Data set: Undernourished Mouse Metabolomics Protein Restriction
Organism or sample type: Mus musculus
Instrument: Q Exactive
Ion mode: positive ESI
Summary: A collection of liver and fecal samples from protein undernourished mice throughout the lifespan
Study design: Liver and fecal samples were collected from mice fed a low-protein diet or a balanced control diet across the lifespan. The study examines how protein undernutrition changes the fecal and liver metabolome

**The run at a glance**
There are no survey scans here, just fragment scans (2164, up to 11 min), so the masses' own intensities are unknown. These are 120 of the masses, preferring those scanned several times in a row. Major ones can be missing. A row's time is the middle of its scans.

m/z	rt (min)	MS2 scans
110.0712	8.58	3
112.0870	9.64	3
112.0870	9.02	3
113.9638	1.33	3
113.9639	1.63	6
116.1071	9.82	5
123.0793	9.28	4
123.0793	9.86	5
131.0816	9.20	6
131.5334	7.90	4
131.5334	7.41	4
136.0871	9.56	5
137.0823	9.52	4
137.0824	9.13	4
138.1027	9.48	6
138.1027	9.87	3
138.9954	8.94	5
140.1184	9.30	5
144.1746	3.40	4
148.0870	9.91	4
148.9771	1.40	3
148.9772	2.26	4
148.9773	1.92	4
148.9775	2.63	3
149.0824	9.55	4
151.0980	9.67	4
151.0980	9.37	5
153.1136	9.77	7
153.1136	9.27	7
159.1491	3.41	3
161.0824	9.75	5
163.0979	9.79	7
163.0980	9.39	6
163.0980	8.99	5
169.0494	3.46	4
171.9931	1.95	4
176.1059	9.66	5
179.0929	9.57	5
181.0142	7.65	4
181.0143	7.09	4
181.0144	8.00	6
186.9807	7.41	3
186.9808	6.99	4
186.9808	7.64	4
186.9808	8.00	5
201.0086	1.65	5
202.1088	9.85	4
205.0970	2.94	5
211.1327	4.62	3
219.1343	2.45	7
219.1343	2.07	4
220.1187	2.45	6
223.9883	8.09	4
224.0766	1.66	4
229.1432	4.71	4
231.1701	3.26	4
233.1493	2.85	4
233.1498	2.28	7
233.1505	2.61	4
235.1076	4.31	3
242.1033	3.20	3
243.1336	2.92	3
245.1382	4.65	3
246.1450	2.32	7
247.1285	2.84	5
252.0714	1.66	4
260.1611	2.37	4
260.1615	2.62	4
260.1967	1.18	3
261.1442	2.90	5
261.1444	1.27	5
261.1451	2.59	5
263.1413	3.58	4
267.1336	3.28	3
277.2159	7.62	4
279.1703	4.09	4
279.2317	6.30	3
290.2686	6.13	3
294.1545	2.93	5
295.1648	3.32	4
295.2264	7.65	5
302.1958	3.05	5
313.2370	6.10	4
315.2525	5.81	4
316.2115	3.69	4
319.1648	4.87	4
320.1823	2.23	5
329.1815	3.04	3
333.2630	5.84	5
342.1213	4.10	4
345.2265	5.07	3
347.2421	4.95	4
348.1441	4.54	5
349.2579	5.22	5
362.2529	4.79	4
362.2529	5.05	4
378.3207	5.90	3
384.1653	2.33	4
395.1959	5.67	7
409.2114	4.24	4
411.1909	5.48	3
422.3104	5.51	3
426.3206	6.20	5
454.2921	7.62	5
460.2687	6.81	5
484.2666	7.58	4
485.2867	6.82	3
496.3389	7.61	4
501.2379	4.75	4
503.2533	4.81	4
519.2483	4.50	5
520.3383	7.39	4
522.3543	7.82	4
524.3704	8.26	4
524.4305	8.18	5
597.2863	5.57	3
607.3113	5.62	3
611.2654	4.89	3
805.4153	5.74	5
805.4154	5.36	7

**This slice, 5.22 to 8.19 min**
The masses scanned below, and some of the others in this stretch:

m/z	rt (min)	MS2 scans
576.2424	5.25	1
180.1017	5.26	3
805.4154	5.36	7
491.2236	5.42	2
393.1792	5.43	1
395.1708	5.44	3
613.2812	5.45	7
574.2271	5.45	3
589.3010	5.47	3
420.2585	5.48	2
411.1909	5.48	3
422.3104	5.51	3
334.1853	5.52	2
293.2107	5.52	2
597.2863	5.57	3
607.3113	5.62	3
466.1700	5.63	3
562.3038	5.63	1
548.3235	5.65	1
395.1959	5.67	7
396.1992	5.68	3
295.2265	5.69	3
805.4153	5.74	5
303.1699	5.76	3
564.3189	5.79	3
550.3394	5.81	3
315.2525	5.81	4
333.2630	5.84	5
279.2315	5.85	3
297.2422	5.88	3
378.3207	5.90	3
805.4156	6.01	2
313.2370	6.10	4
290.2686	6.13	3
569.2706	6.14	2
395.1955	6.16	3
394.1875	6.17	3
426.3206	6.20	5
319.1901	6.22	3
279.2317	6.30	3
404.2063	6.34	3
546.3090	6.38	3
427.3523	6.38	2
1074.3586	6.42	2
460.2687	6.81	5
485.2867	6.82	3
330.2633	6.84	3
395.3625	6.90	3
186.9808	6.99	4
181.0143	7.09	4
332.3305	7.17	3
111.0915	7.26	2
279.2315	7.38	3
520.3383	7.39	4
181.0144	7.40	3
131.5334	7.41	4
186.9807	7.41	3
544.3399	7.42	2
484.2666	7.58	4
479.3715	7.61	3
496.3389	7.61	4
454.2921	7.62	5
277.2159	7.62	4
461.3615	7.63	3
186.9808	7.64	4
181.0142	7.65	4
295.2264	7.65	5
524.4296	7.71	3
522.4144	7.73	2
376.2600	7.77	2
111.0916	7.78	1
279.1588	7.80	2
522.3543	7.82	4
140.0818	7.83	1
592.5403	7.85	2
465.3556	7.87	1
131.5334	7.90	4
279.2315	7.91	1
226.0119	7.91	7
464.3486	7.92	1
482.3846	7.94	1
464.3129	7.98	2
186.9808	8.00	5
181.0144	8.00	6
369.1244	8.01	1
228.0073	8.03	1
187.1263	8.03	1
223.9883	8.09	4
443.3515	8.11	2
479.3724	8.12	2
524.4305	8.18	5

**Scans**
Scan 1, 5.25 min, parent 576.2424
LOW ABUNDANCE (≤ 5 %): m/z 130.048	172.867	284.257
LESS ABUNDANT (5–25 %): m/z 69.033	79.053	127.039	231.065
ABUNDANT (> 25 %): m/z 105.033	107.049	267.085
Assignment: Ion formula probably C29H38NO11+. (p = 0.69).
Peak formulas, by exact mass: 267.085 = C13H15O6+; 231.065 = C13H11O4+; 127.039 = C6H7O3+; 107.049 = C7H7O+; 105.033 = C7H5O+; 79.053 = C6H7+; 69.033 = C4H5O+

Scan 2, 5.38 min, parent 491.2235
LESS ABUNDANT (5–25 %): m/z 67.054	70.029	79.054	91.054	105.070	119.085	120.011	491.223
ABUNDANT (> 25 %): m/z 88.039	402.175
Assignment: Likely formula C22H38N2O6S2 ([M+H]+, ion C22H39N2O6S2+). (p = 0.74).
Peak formulas, by exact mass: 491.223 = C22H39N2O6S2+ precursor; 402.175 = C19H32NO4S2+ (C3H7NO2 lost); 120.011 = C3H6NO2S+; 119.085 = C9H11+; 105.070 = C8H9+; 91.054 = C7H7+; 88.039 = C3H6NO2+; 79.054 = C6H7+; 70.029 = C3H4NO+; 67.054 = C5H7+

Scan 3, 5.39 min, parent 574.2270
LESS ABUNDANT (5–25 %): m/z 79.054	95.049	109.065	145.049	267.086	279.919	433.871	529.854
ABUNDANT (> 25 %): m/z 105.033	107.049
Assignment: Likely formula C29H32O11 ([M+NH4]+, ion C29H36NO11+). A better scan would help confirm this. (p = 0.81).
Peak formulas, by exact mass: 267.086 = C13H15O6+; 145.049 = C6H9O4+; 109.065 = C7H9O+; 107.049 = C7H7O+; 105.033 = C7H5O+; 95.049 = C6H7O+; 79.054 = C6H7+

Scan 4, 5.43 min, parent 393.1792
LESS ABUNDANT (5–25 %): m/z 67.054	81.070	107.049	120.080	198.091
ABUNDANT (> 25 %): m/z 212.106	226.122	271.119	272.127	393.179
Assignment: Ion formula probably C23H25N2O4+. Another ion of the same compound would help confirm this. (p = 0.58).
Peak formulas, by exact mass: 393.179 = C23H25N2O4+ precursor; 272.127 = C16H18NO3+; 271.119 = C16H17NO3+•; 226.122 = C15H16NO+; 212.106 = C14H14NO+; 198.091 = C13H12NO+; 120.080 = C8H10N+; 107.049 = C7H7O+; 81.070 = C6H9+; 67.054 = C5H7+

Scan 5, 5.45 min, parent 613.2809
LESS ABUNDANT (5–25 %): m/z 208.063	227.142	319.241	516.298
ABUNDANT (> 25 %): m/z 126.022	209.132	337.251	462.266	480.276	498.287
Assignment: Tentatively 3-Sulfocholyltaurine, CC(CCC(=O)NCCS(=O)(=O)O)C1CCC2C3C(O)CC4CC(OS(=O)(=O)O)CCC4(C)C3CC(O)C12C or a related isomer (C26H45NO10S2, [M+NH4]+). (p = 0.52). Likely class: Steroids and steroid derivatives.
Peak formulas, by exact mass: 516.298 = C26H46NO7S+ (H3NO3S lost); 227.142 = C16H19O+; 208.063 = C7H14NO4S+; 126.022 = C2H8NO3S+
Possible structures for C26H45NO10S2 [M+NH4]+ (probability): 3-Sulfocholyltaurine, CC(CCC(=O)NCCS(=O)(=O)O)C1CCC2C3C(O)CC4CC(OS(=O)(=O)O)CCC4(C)C3CC(O)C12C (0.26); CC(CCC(=O)NCCS(=O)(=O)O)C1CCC2C3C(OS(=O)(=O)O)CC4CC(O)CCC4(C)C3CC(O)C12C (0.16); none of these (0.58)

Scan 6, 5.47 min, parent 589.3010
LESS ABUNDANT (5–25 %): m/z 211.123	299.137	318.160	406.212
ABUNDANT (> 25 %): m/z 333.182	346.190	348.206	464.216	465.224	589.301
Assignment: Likely formula C33H40N4O6 ([M+H]+, ion C33H41N4O6+). (p = 0.85). Likely class: Tetrapyrroles and derivatives.
Peak formulas, by exact mass: 589.301 = C33H41N4O6+ precursor; 464.216 = C26H30N3O5+; 406.212 = C24H28N3O3+; 348.206 = C22H26N3O+; 346.190 = C22H24N3O+; 333.182 = C21H23N3O+•; 318.160 = C20H20N3O+; 299.137 = C17H19N2O3+; 211.123 = C14H15N2+
Possible structures for C33H40N4O6 [M+H]+ (probability): CC=C1C(=CC2=NC(=Cc3[nH]c(CC4NC(=O)C(CC)=C4C)c(C)c3CCC(=O)O)C(CCC(=O)O)=C2C)NC(=O)C1C (in silico) (0.10); none of these (0.90)

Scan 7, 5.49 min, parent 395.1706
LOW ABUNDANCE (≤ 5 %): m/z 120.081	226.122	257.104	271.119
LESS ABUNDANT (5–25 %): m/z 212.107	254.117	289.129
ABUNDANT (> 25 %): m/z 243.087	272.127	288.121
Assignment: Likely formula C21H22N4O4 ([M+H]+, ion C21H23N4O4+). (p = 0.74).
Peak formulas, by exact mass: 289.129 = C14H17N4O3+; 288.121 = C14H16N4O3+•; 272.127 = C16H18NO3+; 271.119 = C14H15N4O2+; 254.117 = C16H16NO2+; 243.087 = C12H11N4O2+; 212.107 = C14H14NO+
Possible structures for C21H22N4O4 [M+H]+ (probability): COc1cccc(OCc2nc(C(=O)N3CCN(c4ccccn4)CC3)co2)c1 (0.05); COc1ccc(OCCNc2nc(C)cc(Nc3ccc4c(c3)OCO4)n2)cc1 (0.04); COc1ccc(OCc2ccc(-c3nc(C#N)c(N4CCN(C)CC4)o3)o2)cc1 (0.03); none of these (0.88)

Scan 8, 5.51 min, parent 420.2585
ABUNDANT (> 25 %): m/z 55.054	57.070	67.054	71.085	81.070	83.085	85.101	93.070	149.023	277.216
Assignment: Likely formula C20H34O8 ([M+NH4]+, ion C20H38NO8+). (p = 0.85).
Peak formulas, by exact mass: 277.216 = C18H29O2+; 149.023 = C8H5O3+; 93.070 = C7H9+; 85.101 = C6H13+; 83.085 = C6H11+; 81.070 = C6H9+; 71.085 = C5H11+; 67.054 = C5H7+; 57.070 = C4H9+; 55.054 = C4H7+
Possible structures for C20H34O8 [M+NH4]+ (probability): 5S-HETE di-endoperoxide, CCCCCC(O)CCC1OOC(C=CC(O)CCCC(=O)O)C2CC1OO2 (0.14); none of these (0.86)

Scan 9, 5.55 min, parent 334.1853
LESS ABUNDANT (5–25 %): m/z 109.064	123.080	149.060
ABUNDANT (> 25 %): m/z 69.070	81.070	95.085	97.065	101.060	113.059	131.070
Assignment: Likely formula C15H24O7 ([M+NH4]+, ion C15H28NO7+). (p = 0.90).
Peak formulas, by exact mass: 149.060 = C9H9O2+; 131.070 = C6H11O3+; 123.080 = C8H11O+; 113.059 = C6H9O2+; 109.064 = C7H9O+; 101.060 = C5H9O2+; 97.065 = C6H9O+; 95.085 = C7H11+; 81.070 = C6H9+; 69.070 = C5H9+
Possible structures for C15H24O7 [M+NH4]+ (probability): CC1(C)OCC(C2OC(C)(C)OC2C2OC(C)(C)OC2=O)O1 (0.11); none of these (0.89)

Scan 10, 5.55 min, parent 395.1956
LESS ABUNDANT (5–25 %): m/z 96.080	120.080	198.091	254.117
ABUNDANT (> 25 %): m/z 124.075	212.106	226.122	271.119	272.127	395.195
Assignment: Likely formula C23H26N2O4 ([M+H]+, ion C23H27N2O4+). A better scan would help confirm this. (p = 0.72).
Peak formulas, by exact mass: 395.195 = C23H27N2O4+ precursor; 272.127 = C16H18NO3+; 271.119 = C16H17NO3+•; 254.117 = C16H16NO2+; 226.122 = C15H16NO+; 212.106 = C14H14NO+; 198.091 = C13H12NO+; 124.075 = C7H10NO+; 120.080 = C8H10N+; 96.080 = C6H10N+

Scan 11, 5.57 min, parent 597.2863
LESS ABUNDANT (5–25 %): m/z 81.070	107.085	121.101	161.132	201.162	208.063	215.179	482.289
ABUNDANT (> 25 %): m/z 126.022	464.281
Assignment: Likely Taurochenodeoxycholic acid 3-sulfate, CC(CCC(=O)NCCS(=O)(=O)O)C1CCC2C3C(O)CC4CC(OS(=O)(=O)O)CCC4(C)C3CCC12C or a close isomer (C26H45NO9S2, [M+NH4]+). (p = 0.87).
Peak formulas, by exact mass: 215.179 = C16H23+; 208.063 = C7H14NO4S+; 161.132 = C12H17+; 126.022 = C2H8NO3S+; 121.101 = C9H13+; 107.085 = C8H11+; 81.070 = C6H9+
Possible structures for C26H45NO9S2 [M+NH4]+ (probability): Taurochenodeoxycholic acid 3-sulfate, CC(CCC(=O)NCCS(=O)(=O)O)C1CCC2C3C(O)CC4CC(OS(=O)(=O)O)CCC4(C)C3CCC12C (0.37); Taurochenodeoxycholic acid 7-sulfate, CC(CCC(=O)NCCS(=O)(=O)O)C1CCC2C3C(OS(=O)(=O)O)CC4CC(O)CCC4(C)C3CCC12C (0.12); taurodeoxycholic acid 3-sulfate, CC(CCC(=O)NCCS(=O)(=O)O)C1CCC2C3CCC4CC(OS(=O)(=O)O)CCC4(C)C3CC(O)C12C (0.09); none of these (0.42)

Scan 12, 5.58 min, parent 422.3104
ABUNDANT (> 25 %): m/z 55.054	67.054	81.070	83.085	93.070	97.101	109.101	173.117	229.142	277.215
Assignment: Likely the lipid MG 18:1;O3 (C21H40O7, [M+NH4]+). (p = 0.83).
Peak formulas, by exact mass: 277.215 = C18H29O2+; 229.142 = C12H21O4+; 173.117 = C9H17O3+; 109.101 = C8H13+; 97.101 = C7H13+; 93.070 = C7H9+; 83.085 = C6H11+; 81.070 = C6H9+; 67.054 = C5H7+; 55.054 = C4H7+

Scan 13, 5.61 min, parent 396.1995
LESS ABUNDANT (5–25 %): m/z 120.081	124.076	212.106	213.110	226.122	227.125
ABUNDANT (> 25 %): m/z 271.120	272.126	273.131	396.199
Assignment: By mass alone: 124.076 C7H10NO+, 120.081 C8H10N+.

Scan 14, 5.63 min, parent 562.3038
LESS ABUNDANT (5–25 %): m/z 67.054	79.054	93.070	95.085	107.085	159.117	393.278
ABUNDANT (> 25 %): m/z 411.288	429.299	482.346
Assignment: Ion formula probably C27H48NO9S+. (p = 0.76).
Peak formulas, by exact mass: 482.346 = C27H48NO6+ (SO3 lost); 159.117 = C12H15+; 107.085 = C8H11+; 95.085 = C7H11+; 93.070 = C7H9+; 79.054 = C6H7+; 67.054 = C5H7+

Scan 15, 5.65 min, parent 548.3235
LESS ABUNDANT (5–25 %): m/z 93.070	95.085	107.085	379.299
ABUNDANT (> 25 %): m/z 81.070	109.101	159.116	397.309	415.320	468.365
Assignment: The ion is C27H50NO8S+. (p = 1.00). Likely class: Steroids and steroid derivatives.
Peak formulas, by exact mass: 468.365 = C27H50NO5+ (SO3 lost); 159.116 = C12H15+; 109.101 = C8H13+; 107.085 = C8H11+; 95.085 = C7H11+; 93.070 = C7H9+; 81.070 = C6H9+

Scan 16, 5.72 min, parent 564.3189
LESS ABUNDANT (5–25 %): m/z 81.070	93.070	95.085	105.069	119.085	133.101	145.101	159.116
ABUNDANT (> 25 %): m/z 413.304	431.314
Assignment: Likely formula C27H46O9S ([M+NH4]+, ion C27H50NO9S+).

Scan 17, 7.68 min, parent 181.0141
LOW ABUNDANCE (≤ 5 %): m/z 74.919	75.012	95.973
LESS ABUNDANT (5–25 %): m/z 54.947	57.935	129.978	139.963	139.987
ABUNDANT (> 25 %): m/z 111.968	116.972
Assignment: Reads as inorganic or metal-containing ion. (p = 0.80)

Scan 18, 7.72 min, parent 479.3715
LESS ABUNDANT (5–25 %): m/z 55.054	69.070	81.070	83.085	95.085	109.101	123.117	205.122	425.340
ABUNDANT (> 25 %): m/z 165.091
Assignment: Tentatively Cc1c(C)c2c(c(C)c1O)CCC(C)(CCCC(C)CCCC(C)(O)CCC(O)C(C)(C)O)O2 or a related isomer (C29H50O5, [M+H]+). (p = 0.51). Likely class: Prenol lipids.
Peak formulas, by exact mass: 425.340 = C29H45O2+ (3 H2O lost); 205.122 = C13H17O2+; 165.091 = C10H13O2+; 123.117 = C9H15+; 109.101 = C8H13+; 95.085 = C7H11+; 83.085 = C6H11+; 81.070 = C6H9+; 69.070 = C5H9+; 55.054 = C4H7+
Possible structures for C29H50O5 [M+H]+ (probability): Cc1c(C)c2c(c(C)c1O)CCC(C)(CCCC(C)CCCC(C)(O)CCC(O)C(C)(C)O)O2 (0.12); CCC(O)C(O)CCC(C)(O)CCCC(C)CCCC1(C)CCc2c(C)c(O)c(C)c(C)c2O1 (0.06); Cc1c(C)c2c(c(C)c1O)CCC(C)(CCCC(CO)CCCC(CO)CCCC(C)CO)O2 (0.04); none of these (0.78)

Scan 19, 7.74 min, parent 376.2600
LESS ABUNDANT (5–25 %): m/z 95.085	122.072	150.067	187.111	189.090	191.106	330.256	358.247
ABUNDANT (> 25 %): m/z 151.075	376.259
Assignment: Likely formula C21H33N3O3 ([M+H]+, ion C21H34N3O3+). (p = 0.71).
Peak formulas, by exact mass: 376.259 = C21H34N3O3+ precursor; 358.247 = C21H32N3O2+ (H2O lost); 191.106 = C12H15O2+; 189.090 = C12H13O2+; 187.111 = C13H15O+; 151.075 = C9H11O2+; 150.067 = C9H10O2+•; 95.085 = C7H11+

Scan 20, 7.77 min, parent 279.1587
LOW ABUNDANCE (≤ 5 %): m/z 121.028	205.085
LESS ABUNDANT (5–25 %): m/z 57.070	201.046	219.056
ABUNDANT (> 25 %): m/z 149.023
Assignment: Likely Dibutyl phthalate, CCCCOC(=O)c1ccccc1C(=O)OCCCC or a close isomer (C16H22O4, [M+H]+). (p = 0.82). Likely class: Benzene and substituted derivatives.
Peak formulas, by exact mass: 149.023 = C8H5O3+; 121.028 = C7H5O2+; 57.070 = C4H9+

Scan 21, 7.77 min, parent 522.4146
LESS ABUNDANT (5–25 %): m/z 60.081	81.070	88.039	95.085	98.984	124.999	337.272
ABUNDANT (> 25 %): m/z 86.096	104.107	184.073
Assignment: By mass alone: 104.107 C5H14NO+, 95.085 C7H11+, 88.039 C3H6NO2+, 86.096 C5H12N+, 81.070 C6H9+, 60.081 C3H10N+. Commonly read as 104.107 (choline), though other structures fit.

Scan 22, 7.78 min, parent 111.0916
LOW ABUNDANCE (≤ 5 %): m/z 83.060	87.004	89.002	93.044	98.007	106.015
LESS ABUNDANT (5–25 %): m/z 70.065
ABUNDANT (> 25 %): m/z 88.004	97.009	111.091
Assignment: The ion is C6H11N2+. Another ion of the same compound would help confirm this.

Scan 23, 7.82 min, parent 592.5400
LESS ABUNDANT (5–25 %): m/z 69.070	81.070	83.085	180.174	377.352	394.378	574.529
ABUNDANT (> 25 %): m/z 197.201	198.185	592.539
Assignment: Tentatively 1,14,27-triazacyclononatriacontane-2,15,28-trione, O=C1CCCCCCCCCCCNC(=O)CCCCCCCCCCCNC(=O)CCCCCCCCCCCN1 (C36H69N3O3, [M+H]+). (p = 0.51).
Peak formulas, by exact mass: 592.539 = C36H70N3O3+ precursor; 574.529 = C36H68N3O2+ (H2O lost); 394.378 = C24H48N3O+; 377.352 = C24H45N2O+; 198.185 = C12H24NO+; 197.201 = C12H25N2+; 180.174 = C12H22N+; 83.085 = C6H11+; 81.070 = C6H9+; 69.070 = C5H9+
Possible structures for C36H69N3O3 [M+H]+ (probability): 1,14,27-triazacyclononatriacontane-2,15,28-trione, O=C1CCCCCCCCCCCNC(=O)CCCCCCCCCCCNC(=O)CCCCCCCCCCCN1 (0.51); none of these (0.49)

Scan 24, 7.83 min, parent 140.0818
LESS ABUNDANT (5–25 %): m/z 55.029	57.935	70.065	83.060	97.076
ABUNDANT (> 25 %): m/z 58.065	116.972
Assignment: Likely formula C6H9N3O ([M+H]+, ion C6H10N3O+). Some main peaks are unassigned, so the spectrum may be mixed.

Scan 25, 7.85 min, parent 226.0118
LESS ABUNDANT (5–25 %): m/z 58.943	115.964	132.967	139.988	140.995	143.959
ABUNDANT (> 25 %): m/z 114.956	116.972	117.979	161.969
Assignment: Reads as inorganic or metal-containing ion. (p = 0.80)

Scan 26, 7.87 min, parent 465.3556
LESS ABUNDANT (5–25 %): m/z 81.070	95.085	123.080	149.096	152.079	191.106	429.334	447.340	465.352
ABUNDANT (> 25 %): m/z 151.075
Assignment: Likely formula C28H48O5 ([M+H]+, ion C28H49O5+). (p = 0.88). Likely class: Prenol lipids.
Peak formulas, by exact mass: 465.352 = C28H49O5+ precursor; 429.334 = C28H45O3+ (2 H2O lost); 191.106 = C12H15O2+; 151.075 = C9H11O2+; 149.096 = C10H13O+; 123.080 = C8H11O+; 95.085 = C7H11+; 81.070 = C6H9+
Possible structures for C28H48O5 [M+H]+ (probability): Cc1c(O)cc2c(c1C)OC(C)(CCCC(C)CCCC(C)(O)CCC(O)C(C)(C)O)CC2 (in silico) (0.13); Cc1cc(O)c(C)c(CCC(C)(O)CCCC(C)CCCC(C)CCCC(C)C(=O)O)c1O (in silico) (0.03); none of these (0.84)

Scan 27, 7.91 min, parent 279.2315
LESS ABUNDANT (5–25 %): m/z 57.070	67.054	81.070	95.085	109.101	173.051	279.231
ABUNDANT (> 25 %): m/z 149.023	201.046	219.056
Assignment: The ion is C18H31O2+. Some main peaks are unassigned, so the spectrum may be mixed.

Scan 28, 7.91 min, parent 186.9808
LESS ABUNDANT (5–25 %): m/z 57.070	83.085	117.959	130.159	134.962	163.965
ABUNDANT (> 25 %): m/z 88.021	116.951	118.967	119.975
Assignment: Reads as inorganic or metal-containing ion. (p = 0.80)

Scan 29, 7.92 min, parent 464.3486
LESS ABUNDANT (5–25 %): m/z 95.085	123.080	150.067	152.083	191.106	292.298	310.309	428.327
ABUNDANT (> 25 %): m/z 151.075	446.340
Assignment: Ion formula probably C24H51NO5P+. Another ion of the same compound would help confirm this. (p = 0.69).
Peak formulas, by exact mass: 446.340 = C24H49NO4P+ (H2O lost); 428.327 = C24H47NO3P+ (2 H2O lost); 310.309 = C20H40NO+; 292.298 = C20H38N+; 191.106 = C12H15O2+; 151.075 = C9H11O2+; 123.080 = C8H11O+; 95.085 = C7H11+

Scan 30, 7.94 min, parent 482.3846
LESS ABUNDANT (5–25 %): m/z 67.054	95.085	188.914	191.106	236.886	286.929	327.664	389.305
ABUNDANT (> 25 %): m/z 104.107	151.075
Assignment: Ion formula probably C28H52NO5+. A better scan would help confirm this. (p = 0.90).
Peak formulas, by exact mass: 389.305 = C25H41O3+; 191.106 = C12H15O2+; 151.075 = C9H11O2+; 95.085 = C7H11+; 67.054 = C5H7+

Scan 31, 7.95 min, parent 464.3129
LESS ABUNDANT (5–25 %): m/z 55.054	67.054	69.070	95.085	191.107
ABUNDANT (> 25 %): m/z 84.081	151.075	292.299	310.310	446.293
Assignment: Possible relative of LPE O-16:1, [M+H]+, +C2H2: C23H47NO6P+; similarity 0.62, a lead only. Formula candidates: C23H47NO6P+, score 0.42. By mass alone: 95.085 C7H11+, 84.081 C5H10N+, 69.070 C5H9+, 67.054 C5H7+, 55.054 C4H7+. Commonly read as 84.081 (lysine or pipecolate immonium), though other structures fit.

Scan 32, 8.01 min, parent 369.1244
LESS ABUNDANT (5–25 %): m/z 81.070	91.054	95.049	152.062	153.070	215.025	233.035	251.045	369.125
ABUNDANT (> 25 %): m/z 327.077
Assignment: Tentatively diphenyl (4-propan-2-ylphenyl) phosphate, CC(C)c1ccc(OP(=O)(Oc2ccccc2)Oc2ccccc2)cc1 or a related isomer (C21H21O4P, [M+H]+). (p = 0.50). Likely class: Organic phosphoric acids and derivatives.
Peak formulas, by exact mass: 369.125 = C21H22O4P+ precursor; 327.077 = C18H16O4P+ (C3H6 lost); 251.045 = C12H12O4P+; 233.035 = C12H10O3P+; 153.070 = C12H9+; 95.049 = C6H7O+; 91.054 = C7H7+; 81.070 = C6H9+

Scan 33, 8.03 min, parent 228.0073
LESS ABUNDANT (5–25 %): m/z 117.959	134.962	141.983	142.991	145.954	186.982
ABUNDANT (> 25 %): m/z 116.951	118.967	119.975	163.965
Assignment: Reads as inorganic or metal-containing ion. (p = 0.80)

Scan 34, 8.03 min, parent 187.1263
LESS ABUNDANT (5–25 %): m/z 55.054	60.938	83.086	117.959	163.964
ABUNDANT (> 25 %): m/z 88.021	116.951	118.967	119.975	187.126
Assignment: The ion is C9H19N2S+. A better scan would help confirm this. Some main peaks are unassigned, so the spectrum may be mixed.

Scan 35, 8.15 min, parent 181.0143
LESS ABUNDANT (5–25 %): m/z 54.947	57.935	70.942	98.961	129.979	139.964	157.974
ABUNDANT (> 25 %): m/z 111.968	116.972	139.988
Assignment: Reads as inorganic or metal-containing ion. (p = 0.80)

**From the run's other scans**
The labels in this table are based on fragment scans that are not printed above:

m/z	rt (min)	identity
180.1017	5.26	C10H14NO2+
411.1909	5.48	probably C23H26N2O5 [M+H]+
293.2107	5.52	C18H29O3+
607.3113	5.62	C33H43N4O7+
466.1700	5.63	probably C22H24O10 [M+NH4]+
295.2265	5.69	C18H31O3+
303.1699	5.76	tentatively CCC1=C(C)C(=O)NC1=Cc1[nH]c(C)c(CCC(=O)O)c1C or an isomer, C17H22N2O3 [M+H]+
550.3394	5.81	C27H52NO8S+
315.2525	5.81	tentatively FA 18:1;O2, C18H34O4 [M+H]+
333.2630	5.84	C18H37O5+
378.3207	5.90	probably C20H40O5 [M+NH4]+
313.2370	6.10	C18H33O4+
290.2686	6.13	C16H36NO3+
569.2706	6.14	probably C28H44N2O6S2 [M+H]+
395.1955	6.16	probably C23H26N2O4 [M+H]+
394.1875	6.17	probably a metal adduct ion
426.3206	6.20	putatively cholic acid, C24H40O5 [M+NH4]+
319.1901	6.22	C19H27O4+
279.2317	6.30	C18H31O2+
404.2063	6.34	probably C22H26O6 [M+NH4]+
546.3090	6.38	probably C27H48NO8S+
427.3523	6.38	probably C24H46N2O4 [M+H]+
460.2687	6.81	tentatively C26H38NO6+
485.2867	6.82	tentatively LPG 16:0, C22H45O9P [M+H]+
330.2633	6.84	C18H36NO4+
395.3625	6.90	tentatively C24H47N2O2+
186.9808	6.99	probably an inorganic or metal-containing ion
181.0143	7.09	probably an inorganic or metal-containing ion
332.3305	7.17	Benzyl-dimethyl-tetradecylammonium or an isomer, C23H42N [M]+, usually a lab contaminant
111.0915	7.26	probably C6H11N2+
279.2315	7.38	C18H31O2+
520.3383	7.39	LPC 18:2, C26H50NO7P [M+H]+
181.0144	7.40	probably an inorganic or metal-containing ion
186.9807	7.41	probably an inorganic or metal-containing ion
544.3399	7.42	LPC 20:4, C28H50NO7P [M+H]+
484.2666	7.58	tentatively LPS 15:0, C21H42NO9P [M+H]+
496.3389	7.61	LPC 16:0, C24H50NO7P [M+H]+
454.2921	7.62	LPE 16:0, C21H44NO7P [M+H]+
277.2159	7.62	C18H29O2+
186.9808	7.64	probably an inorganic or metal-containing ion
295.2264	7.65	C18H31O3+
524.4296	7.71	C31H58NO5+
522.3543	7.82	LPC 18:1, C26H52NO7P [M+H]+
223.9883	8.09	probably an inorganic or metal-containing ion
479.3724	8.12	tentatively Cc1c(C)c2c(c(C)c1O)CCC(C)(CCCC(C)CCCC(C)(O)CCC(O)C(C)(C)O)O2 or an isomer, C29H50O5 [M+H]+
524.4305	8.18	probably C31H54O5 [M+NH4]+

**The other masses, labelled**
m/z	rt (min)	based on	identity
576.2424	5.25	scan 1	tentatively C29H38NO11+
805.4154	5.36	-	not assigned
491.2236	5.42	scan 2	probably C22H38N2O6S2 [M+H]+
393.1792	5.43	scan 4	tentatively C23H25N2O4+
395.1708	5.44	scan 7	probably C21H22N4O4 [M+H]+
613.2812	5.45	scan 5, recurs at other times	tentatively 3-Sulfocholyltaurine or an isomer, C26H45NO10S2 [M+NH4]+ (perhaps background, or a peak's tail)
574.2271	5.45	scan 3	probably C29H32O11 [M+NH4]+
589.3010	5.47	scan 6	probably C33H40N4O6 [M+H]+
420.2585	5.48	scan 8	probably C20H34O8 [M+NH4]+
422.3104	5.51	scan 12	likely MG 18:1;O3, C21H40O7 [M+NH4]+
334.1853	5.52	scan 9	probably C15H24O7 [M+NH4]+
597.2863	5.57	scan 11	likely Taurochenodeoxycholic acid 3-sulfate or an isomer, C26H45NO9S2 [M+NH4]+
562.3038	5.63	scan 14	tentatively C27H48NO9S+
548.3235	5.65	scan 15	C27H50NO8S+
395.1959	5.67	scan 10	probably C23H26N2O4 [M+H]+
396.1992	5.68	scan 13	not assigned
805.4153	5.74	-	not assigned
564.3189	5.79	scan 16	probably C27H46O9S [M+NH4]+
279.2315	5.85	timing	probably [M+H-2H2O]+ of the molecule that gives 315.2525 (tentatively FA 18:1;O2)
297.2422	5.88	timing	probably [M+H-H2O]+ of the molecule that gives 315.2525 (tentatively FA 18:1;O2)
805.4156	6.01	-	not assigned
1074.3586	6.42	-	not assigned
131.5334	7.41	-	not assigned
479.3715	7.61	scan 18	tentatively Cc1c(C)c2c(c(C)c1O)CCC(C)(CCCC(C)CCCC(C)(O)CCC(O)C(C)(C)O)O2 or an isomer, C29H50O5 [M+H]+
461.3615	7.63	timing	probably [M+H-H2O]+ of the molecule that gives 479.3715 (C29H50O5)
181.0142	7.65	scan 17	probably an inorganic or metal-containing ion
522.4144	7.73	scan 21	not assigned
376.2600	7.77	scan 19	probably C21H33N3O3 [M+H]+
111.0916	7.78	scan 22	probably C6H11N2+
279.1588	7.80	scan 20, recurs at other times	likely Dibutyl phthalate or an isomer, C16H22O4 [M+H]+, usually a lab contaminant (perhaps background, or a peak's tail)
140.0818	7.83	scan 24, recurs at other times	probably C6H9N3O [M+H]+ (the spectrum may be mixed) (perhaps background, or a peak's tail)
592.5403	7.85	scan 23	tentatively 1,14,27-triazacyclononatriacontane-2,15,28-trione, C36H69N3O3 [M+H]+, usually a lab contaminant
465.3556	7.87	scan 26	probably C28H48O5 [M+H]+
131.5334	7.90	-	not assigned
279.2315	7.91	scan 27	probably C18H31O2+ (the spectrum may be mixed)
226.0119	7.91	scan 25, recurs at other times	probably an inorganic or metal-containing ion (perhaps background, or a peak's tail)
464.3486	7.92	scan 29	tentatively C24H51NO5P+
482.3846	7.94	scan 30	tentatively C28H52NO5+
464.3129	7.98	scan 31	not assigned
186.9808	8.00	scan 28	probably an inorganic or metal-containing ion
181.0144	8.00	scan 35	probably an inorganic or metal-containing ion
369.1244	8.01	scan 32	tentatively diphenyl (4-propan-2-ylphenyl) phosphate or an isomer, C21H21O4P [M+H]+, usually a lab contaminant
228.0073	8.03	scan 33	probably an inorganic or metal-containing ion
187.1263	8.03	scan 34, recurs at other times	probably C9H19N2S+ (the spectrum may be mixed) (perhaps background, or a peak's tail)
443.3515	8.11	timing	probably [M+H-2H2O]+ of the molecule that gives 479.3724 (C29H50O5)

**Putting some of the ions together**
- At 5.81 min, 3 masses probably come from one molecule, tentatively FA 18:1;O2 (C18H34O4): 315.2525 [M+H]+, 297.2422 [M+H-H2O]+ and 279.2315 [M+H-2H2O]+.
- At 7.61 min, 2 masses probably come from one molecule, tentatively Cc1c(C)c2c(c(C)c1O)CCC(C)(CCCC(C)CCCC(C)(O)CCC(O)C(C)(C)O)O2 or an isomer (C29H50O5): 479.3715 [M+H]+ and 461.3615 [M+H-H2O]+.
- At 8.12 min, 2 masses probably come from one molecule, tentatively Cc1c(C)c2c(c(C)c1O)CCC(C)(CCCC(C)CCCC(C)(O)CCC(O)C(C)(C)O)O2 or an isomer (C29H50O5): 479.3724 [M+H]+ and 443.3515 [M+H-2H2O]+.